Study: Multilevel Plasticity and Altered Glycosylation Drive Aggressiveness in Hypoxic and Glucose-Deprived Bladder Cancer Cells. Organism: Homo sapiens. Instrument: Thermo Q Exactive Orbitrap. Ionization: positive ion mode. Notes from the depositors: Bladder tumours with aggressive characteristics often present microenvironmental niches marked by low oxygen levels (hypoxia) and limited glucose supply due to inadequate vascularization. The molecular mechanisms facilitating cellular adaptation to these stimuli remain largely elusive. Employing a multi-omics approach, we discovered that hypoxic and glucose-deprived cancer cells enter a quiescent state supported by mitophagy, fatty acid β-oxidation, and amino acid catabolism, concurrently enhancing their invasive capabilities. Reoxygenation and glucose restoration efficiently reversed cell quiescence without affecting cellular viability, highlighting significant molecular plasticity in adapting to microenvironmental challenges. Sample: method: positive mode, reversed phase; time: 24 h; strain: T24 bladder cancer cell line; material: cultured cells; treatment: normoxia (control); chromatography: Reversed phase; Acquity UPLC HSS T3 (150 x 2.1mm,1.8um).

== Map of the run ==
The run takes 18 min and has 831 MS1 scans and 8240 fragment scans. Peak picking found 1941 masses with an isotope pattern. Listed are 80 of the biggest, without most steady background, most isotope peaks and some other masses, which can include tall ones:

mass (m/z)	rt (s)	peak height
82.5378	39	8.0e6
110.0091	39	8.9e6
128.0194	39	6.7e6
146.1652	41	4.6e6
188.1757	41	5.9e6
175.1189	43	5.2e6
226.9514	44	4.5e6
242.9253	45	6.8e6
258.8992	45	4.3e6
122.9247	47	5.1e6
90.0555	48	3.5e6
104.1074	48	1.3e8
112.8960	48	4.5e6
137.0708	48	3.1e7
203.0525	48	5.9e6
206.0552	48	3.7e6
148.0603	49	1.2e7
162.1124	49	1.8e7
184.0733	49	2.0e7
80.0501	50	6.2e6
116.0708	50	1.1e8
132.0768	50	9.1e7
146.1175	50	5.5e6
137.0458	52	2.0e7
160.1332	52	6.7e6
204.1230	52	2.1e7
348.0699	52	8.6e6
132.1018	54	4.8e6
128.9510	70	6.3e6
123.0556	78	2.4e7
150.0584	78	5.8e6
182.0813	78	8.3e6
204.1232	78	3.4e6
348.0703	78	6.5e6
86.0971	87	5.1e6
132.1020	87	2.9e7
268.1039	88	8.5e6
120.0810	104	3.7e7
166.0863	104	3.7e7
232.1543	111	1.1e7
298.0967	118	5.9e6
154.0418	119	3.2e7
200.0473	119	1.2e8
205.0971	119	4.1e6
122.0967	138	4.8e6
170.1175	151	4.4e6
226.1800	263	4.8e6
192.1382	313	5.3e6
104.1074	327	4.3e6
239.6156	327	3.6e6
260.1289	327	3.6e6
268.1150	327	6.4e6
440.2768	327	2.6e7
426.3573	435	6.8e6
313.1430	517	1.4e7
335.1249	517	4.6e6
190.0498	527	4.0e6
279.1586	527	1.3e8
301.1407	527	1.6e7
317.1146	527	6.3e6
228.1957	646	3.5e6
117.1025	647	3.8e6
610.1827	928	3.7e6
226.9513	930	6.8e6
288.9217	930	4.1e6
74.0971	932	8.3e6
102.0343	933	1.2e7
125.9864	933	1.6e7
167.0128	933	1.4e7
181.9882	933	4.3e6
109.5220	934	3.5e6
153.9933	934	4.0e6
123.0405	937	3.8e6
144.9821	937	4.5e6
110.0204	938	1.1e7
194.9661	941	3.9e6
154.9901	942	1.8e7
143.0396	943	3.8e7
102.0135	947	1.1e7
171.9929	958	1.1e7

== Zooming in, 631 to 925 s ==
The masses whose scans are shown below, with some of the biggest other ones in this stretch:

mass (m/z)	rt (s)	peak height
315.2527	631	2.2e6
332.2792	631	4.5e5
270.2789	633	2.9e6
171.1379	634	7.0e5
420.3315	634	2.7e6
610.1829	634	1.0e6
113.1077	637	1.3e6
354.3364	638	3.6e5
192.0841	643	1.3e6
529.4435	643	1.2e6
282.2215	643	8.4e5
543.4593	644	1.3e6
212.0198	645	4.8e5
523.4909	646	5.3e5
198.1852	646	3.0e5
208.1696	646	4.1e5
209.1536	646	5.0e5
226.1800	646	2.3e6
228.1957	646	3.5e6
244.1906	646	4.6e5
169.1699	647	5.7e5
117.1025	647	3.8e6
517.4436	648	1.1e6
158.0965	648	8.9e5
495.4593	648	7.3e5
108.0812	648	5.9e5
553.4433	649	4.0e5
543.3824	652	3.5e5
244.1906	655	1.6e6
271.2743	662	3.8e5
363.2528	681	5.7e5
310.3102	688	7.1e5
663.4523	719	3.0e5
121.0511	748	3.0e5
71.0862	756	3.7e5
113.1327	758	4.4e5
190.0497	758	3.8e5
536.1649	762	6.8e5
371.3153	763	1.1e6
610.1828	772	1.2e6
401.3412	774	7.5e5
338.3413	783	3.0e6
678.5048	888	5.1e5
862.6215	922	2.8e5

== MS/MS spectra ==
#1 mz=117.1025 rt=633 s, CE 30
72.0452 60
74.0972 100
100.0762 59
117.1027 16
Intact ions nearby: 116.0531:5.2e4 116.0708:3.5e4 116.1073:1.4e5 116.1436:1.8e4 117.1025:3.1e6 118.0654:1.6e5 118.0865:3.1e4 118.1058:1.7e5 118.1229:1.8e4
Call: [M+H]+ of C5H12N2O, probably 1,1-diethylurea, CCN(CC)C(N)=O. (p = 0.75). Likely class: Organic carbonic acids and derivatives.
Ranked candidates for C5H12N2O [M+H]+:
  1,1-diethylurea, CCN(CC)C(N)=O: 0.75
  not listed: 0.25
Annotated peaks:
  117.1027 C5H13N2O+ (precursor)
  100.0762 C5H10NO+ (loss of NH3)
  74.0972 C4H12N+ (loss of HNCO)
  72.0452 C3H6NO+ (loss of C2H7N)

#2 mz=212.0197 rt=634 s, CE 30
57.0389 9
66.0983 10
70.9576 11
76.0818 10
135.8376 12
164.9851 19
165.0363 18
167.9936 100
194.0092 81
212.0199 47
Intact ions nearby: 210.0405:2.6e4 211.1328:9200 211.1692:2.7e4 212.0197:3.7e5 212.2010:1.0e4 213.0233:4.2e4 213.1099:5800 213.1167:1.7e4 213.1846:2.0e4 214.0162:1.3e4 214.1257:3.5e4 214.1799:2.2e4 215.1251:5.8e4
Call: Ion C9H10NOS2+, likely [M+H]+ of C9H9NOS2; structure open. This scan alone may not settle the call. (p = 0.89).
Ranked candidates for C9H9NOS2 [M+H]+:
  2-(1,3-benzothiazol-2-ylsulfanyl)ethanol, OCCSc1nc2ccccc2s1: 0.37
  1-(1,3-benzothiazol-2-ylsulfanyl)ethanol, CC(O)Sc1nc2ccccc2s1: 0.06
  3-(1-hydroxyethyl)-1,3-benzothiazole-2-thione, CC(O)n1c(=S)sc2ccccc21: 0.03
  not listed: 0.54
Annotated peaks:
  212.0199 C9H10NOS2+ (precursor)
  194.0092 C9H8NS2+ (loss of H2O)
  167.9936 C7H6NS2+ (loss of C2H4O)

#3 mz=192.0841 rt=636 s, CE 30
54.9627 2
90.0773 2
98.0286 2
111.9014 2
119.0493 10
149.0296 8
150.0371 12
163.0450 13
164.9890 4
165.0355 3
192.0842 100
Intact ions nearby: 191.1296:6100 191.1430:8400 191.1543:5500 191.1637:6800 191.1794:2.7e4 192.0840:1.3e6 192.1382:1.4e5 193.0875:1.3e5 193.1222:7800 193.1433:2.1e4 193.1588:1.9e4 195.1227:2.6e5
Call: Tentative composition C11H14NS+. This spectrum alone may not be enough to confirm it. (p = 0.84).
Annotated peaks:
  192.0842 C11H14NS+ (precursor)
  163.0450 C9H9NS+•
  150.0371 C8H8NS+ (loss of C3H6)
  149.0296 C8H7NS+•

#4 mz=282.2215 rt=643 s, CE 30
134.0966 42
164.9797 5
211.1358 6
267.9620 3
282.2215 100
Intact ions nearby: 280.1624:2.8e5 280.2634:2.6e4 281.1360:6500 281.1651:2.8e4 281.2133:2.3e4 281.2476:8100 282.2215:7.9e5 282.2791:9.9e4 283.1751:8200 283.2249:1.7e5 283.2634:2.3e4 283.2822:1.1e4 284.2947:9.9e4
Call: Ion formula C20H28N+; adduct and structure open. (p = 0.95).
Annotated peaks:
  282.2215 C20H28N+ (precursor)
  211.1358 C15H17N+•
  134.0966 C9H12N+

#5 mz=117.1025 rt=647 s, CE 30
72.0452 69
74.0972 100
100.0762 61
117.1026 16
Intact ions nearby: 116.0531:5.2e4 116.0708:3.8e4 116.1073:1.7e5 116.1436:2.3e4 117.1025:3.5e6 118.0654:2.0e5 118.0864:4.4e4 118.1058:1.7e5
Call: [M+H]+ of C5H12N2O, probably 1,1-diethylurea, CCN(CC)C(N)=O. (p = 0.75). Likely class: Organic carbonic acids and derivatives.
Ranked candidates for C5H12N2O [M+H]+:
  1,1-diethylurea, CCN(CC)C(N)=O: 0.75
  not listed: 0.25
Annotated peaks:
  117.1026 C5H13N2O+ (precursor)
  100.0762 C5H10NO+ (loss of NH3)
  74.0972 C4H12N+ (loss of HNCO)
  72.0452 C3H6NO+ (loss of C2H7N)

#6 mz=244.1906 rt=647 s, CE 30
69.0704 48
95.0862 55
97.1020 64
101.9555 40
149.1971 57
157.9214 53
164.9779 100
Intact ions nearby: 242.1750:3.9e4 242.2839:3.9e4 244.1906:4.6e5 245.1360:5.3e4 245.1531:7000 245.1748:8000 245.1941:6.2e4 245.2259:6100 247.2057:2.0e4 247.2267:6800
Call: Ion formula C13H26NO3+; adduct and structure open. This scan alone may not settle the call. Much of the strong signal is not assigned to this ion.

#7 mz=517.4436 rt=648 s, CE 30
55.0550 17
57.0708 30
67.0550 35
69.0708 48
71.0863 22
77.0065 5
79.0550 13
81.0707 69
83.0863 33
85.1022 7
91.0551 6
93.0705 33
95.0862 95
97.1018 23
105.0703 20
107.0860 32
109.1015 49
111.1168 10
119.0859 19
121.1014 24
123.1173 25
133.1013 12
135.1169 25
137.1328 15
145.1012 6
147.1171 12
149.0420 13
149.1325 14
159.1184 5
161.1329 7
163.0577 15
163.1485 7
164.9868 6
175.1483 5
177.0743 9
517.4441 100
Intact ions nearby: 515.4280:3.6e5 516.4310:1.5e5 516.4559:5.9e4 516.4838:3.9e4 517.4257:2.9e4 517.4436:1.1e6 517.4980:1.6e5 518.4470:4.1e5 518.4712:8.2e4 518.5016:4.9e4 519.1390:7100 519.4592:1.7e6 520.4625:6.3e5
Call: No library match. Formula candidates: C34H61OS+ 0.52. The first would be C34H60OS as [M+H]+. Assuming C34H61OS+: assigned product ions: 177.0743 C11H13S+, 175.1483 C13H19+, 163.1485 C12H19+, 163.0577 C10H11S+, 161.1329 C12H17+, 159.1184 C12H15+, 149.1325 C11H17+, 149.0420 C9H9S+, 147.1171 C11H15+, 145.1012 C11H13+, 137.1328 C10H17+, 135.1169 C10H15+, 133.1013 C10H13+, 123.1173 C9H15+, 121.1014 C9H13+, 119.0859 C9H11+, 111.1168 C8H15+, 109.1015 C8H13+, 107.0860 C8H11+, 105.0703 C8H9+, 97.1018 C7H13+, 95.0862 C7H11+, 93.0705 C7H9+, 91.0551 C7H7+, 85.1022 C6H13+, 83.0863 C6H11+, 81.0707 C6H9+, 79.0550 C6H7+, 77.0065 C2H5OS+, 71.0863 C5H11+, 69.0708 C5H9+, 67.0550 C5H7+, 57.0708 C4H9+, 55.0550 C4H7+.

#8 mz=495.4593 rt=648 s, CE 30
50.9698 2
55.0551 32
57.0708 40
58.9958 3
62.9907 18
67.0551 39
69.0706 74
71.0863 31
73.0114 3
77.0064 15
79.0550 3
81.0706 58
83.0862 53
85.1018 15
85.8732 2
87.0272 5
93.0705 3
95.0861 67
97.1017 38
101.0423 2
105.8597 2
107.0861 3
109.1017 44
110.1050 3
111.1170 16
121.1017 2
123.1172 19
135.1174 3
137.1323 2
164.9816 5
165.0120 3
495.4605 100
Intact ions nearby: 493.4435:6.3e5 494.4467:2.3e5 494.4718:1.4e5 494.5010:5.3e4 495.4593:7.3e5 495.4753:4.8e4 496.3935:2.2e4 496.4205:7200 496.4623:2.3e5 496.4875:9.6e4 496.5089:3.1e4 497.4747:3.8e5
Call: Tentative composition C32H63OS+. (p = 0.64).
Annotated peaks:
  495.4605 C32H63OS+ (precursor)
  135.1174 C10H15+
  123.1172 C9H15+
  111.1170 C8H15+
  109.1017 C8H13+
  97.1017 C7H13+
  95.0861 C7H11+
  87.0272 C4H7S+
  85.1018 C6H13+
  83.0862 C6H11+
  81.0706 C6H9+
  77.0064 C2H5OS+
  71.0863 C5H11+
  69.0706 C5H9+
  67.0551 C5H7+
  62.9907 CH3OS+
  58.9958 C2H3S+
  57.0708 C4H9+
  55.0551 C4H7+

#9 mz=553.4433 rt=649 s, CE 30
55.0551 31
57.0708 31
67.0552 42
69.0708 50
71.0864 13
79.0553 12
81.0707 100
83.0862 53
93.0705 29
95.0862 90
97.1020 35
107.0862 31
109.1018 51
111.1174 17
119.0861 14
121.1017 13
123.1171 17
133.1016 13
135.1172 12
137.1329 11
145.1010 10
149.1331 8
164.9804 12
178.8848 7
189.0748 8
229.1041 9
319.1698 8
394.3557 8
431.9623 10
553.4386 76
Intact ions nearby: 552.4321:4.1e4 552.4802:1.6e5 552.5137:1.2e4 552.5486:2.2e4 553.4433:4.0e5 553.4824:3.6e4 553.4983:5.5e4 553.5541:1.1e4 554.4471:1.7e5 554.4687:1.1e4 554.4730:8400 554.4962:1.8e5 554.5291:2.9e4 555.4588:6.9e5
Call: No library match. Formula candidates: C31H62NaO6+ 0.09. By mass alone: 149.1331 C11H17+, 137.1329 C10H17+, 135.1172 C10H15+, 133.1016 C10H13+, 123.1171 C9H15+, 121.1017 C9H13+, 119.0861 C9H11+, 111.1174 C8H15+, 109.1018 C8H13+, 107.0862 C8H11+, 97.1020 C7H13+, 95.0862 C7H11+, 93.0705 C7H9+, 83.0862 C6H11+, 81.0707 C6H9+, 71.0864 C5H11+, 69.0708 C5H9+, 67.0552 C5H7+, 55.0551 C4H7+.

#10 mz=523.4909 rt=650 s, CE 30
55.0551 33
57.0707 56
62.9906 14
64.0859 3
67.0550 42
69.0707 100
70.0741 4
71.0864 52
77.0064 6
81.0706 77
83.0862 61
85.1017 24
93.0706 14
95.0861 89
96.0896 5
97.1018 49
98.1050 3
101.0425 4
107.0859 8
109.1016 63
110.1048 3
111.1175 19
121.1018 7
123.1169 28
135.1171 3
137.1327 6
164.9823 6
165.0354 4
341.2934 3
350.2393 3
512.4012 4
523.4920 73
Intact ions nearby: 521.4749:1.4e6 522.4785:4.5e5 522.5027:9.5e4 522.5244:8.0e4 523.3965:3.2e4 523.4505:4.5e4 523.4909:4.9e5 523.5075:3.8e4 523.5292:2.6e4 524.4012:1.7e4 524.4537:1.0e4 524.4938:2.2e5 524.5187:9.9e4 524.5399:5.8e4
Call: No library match. Formula candidates: C34H67OS+ 0.36. By mass alone: 137.1327 C10H17+, 123.1169 C9H15+, 121.1018 C9H13+, 111.1175 C8H15+, 109.1016 C8H13+, 107.0859 C8H11+, 97.1018 C7H13+, 95.0861 C7H11+, 93.0706 C7H9+, 85.1017 C6H13+, 83.0862 C6H11+, 81.0706 C6H9+, 71.0864 C5H11+, 69.0707 C5H9+, 67.0550 C5H7+, 57.0707 C4H9+, 55.0551 C4H7+.

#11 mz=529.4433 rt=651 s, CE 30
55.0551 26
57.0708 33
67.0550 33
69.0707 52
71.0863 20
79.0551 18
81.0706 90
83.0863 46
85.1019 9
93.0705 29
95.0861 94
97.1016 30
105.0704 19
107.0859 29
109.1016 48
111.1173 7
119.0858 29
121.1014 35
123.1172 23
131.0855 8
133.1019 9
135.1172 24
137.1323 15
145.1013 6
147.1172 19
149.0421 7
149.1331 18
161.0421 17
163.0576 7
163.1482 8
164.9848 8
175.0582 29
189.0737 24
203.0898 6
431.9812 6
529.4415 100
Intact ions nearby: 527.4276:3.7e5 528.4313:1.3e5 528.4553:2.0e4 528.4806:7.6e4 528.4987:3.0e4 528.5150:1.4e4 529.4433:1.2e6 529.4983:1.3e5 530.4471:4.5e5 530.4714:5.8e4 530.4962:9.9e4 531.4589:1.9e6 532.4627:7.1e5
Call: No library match. Formula: undetermined. By mass alone: 163.1482 C12H19+, 149.1331 C11H17+, 147.1172 C11H15+, 145.1013 C11H13+, 135.1172 C10H15+, 133.1019 C10H13+, 131.0855 C10H11+, 123.1172 C9H15+, 121.1014 C9H13+, 119.0858 C9H11+, 111.1173 C8H15+, 109.1016 C8H13+, 107.0859 C8H11+, 105.0704 C8H9+, 97.1016 C7H13+, 95.0861 C7H11+, 93.0705 C7H9+, 85.1019 C6H13+, 83.0863 C6H11+, 81.0706 C6H9+, 79.0551 C6H7+, 71.0863 C5H11+, 69.0707 C5H9+, 67.0550 C5H7+, 57.0708 C4H9+, 55.0551 C4H7+.

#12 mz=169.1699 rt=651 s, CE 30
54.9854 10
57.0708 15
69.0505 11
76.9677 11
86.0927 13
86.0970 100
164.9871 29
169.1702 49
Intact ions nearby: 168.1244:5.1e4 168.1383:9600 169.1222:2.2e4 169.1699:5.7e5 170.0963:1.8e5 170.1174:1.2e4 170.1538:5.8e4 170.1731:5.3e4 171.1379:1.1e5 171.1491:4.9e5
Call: Ion C10H21N2+, likely [M+H]+ of C10H20N2; structure open. (p = 0.70).
Ranked candidates for C10H20N2 [M+H]+:
  4-Piperidinopiperidine, C1CCN(C2CCNCC2)CC1: 0.28
  not listed: 0.72
Annotated peaks:
  169.1702 C10H21N2+ (precursor)
  86.0970 C5H12N+ (loss of C5H9N)
  57.0708 C4H9+

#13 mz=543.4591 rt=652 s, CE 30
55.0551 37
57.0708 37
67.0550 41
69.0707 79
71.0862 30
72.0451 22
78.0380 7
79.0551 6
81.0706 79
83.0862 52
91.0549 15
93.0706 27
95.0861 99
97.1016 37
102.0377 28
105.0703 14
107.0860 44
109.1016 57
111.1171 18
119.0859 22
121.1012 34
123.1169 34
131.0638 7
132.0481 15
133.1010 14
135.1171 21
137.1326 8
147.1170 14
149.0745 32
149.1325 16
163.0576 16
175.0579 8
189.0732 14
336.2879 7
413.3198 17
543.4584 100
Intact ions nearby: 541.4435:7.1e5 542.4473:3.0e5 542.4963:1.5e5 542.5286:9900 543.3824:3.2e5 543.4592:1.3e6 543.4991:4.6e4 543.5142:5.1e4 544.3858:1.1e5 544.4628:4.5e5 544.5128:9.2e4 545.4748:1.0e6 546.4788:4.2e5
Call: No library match. Formula: undetermined. By mass alone: 149.1325 C11H17+, 147.1170 C11H15+, 137.1326 C10H17+, 135.1171 C10H15+, 123.1169 C9H15+, 121.1012 C9H13+, 119.0859 C9H11+, 111.1171 C8H15+, 109.1016 C8H13+, 107.0860 C8H11+, 105.0703 C8H9+, 97.1016 C7H13+, 95.0861 C7H11+, 93.0706 C7H9+, 91.0549 C7H7+, 83.0862 C6H11+, 81.0706 C6H9+, 79.0551 C6H7+, 72.0451 C3H6NO+, 71.0862 C5H11+, 69.0707 C5H9+, 67.0550 C5H7+, 57.0708 C4H9+, 55.0551 C4H7+.

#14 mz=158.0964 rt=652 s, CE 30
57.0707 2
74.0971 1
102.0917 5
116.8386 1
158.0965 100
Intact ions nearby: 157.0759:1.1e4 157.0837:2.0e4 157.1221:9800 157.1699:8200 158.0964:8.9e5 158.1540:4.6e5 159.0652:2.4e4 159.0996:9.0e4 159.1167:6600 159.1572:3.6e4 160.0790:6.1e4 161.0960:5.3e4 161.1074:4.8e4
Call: Ion formula C11H12N+; adduct and structure open. Possibly formed in the source.

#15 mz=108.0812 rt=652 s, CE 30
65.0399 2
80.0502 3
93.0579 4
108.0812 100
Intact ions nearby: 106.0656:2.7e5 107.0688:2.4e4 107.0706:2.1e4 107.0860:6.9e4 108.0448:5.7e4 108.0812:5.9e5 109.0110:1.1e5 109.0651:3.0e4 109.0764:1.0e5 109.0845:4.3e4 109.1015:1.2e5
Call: Ion C7H10N+, likely [M+H]+ of C7H9N; structure open. (p = 0.86).
Ranked candidates for C7H9N [M+H]+:
  3-ethylpyridine, CCc1cccnc1: 0.11
  4-Methylaniline, Cc1ccc(N)cc1: 0.07
  Benzylamine, NCc1ccccc1: 0.04
  2-ethylpyridine, CCc1ccccn1: 0.03
  not listed: 0.75
Annotated peaks:
  108.0812 C7H10N+ (precursor)
  93.0579 C6H7N+•
  80.0502 C5H6N+ (loss of C2H4)

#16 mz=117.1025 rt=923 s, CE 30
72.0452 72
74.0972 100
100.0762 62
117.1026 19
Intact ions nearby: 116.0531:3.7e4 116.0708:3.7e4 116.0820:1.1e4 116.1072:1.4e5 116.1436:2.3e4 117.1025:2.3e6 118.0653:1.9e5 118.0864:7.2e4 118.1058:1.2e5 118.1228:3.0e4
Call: [M+H]+ of C5H12N2O, probably 1,1-diethylurea, CCN(CC)C(N)=O. (p = 0.75). Likely class: Organic carbonic acids and derivatives.
Ranked candidates for C5H12N2O [M+H]+:
  1,1-diethylurea, CCN(CC)C(N)=O: 0.75
  not listed: 0.25
Annotated peaks:
  117.1026 C5H13N2O+ (precursor)
  100.0762 C5H10NO+ (loss of NH3)
  74.0972 C4H12N+ (loss of HNCO)
  72.0452 C3H6NO+ (loss of C2H7N)

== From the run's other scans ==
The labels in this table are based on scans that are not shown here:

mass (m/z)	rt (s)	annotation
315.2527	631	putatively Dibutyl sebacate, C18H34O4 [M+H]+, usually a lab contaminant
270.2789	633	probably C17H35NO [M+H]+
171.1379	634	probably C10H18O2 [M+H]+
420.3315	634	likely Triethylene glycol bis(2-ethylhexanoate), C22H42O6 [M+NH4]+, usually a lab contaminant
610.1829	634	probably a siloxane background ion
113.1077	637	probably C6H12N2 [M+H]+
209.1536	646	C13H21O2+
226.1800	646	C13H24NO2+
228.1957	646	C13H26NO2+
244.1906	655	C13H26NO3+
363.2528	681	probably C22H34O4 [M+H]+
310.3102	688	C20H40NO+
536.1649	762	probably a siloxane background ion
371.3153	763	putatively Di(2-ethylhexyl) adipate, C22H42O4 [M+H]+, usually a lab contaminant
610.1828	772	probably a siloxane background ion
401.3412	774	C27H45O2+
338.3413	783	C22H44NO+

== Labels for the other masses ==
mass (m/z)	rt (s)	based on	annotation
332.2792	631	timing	probably [M+NH4]+ of the molecule that gives 315.2527 (putatively Dibutyl sebacate), usually a lab contaminant
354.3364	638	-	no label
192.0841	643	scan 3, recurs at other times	tentatively C11H14NS+ (perhaps background, or a peak's tail)
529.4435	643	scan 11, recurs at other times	no label (perhaps background, or a peak's tail)
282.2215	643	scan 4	C20H28N+
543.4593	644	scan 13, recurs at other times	no label (perhaps background, or a peak's tail)
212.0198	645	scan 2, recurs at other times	probably C9H9NOS2 [M+H]+ (perhaps background, or a peak's tail)
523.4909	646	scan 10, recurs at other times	no label (perhaps background, or a peak's tail)
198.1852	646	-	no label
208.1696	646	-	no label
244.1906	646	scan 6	probably C13H26NO3+ (the spectrum may be mixed)
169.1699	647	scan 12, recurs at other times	probably C10H20N2 [M+H]+ (perhaps background, or a peak's tail)
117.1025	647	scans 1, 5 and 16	likely 1,1-diethylurea, C5H12N2O [M+H]+, usually a lab contaminant
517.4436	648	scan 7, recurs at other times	no label (perhaps background, or a peak's tail)
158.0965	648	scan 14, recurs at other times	probably C11H12N+ (perhaps background, or a peak's tail)
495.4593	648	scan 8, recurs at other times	tentatively C32H63OS+ (perhaps background, or a peak's tail)
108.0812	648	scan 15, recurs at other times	probably C7H9N [M+H]+ (perhaps background, or a peak's tail)
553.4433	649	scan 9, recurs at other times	no label (perhaps background, or a peak's tail)
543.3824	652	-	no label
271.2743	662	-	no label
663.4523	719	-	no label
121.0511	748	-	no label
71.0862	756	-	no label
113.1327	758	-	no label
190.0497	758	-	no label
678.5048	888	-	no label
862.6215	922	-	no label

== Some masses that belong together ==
- At 631 s, 2 masses probably come from one molecule, putatively Dibutyl sebacate (C18H34O4), usually a lab contaminant: 315.2527 [M+H]+ and 332.2792 [M+NH4]+.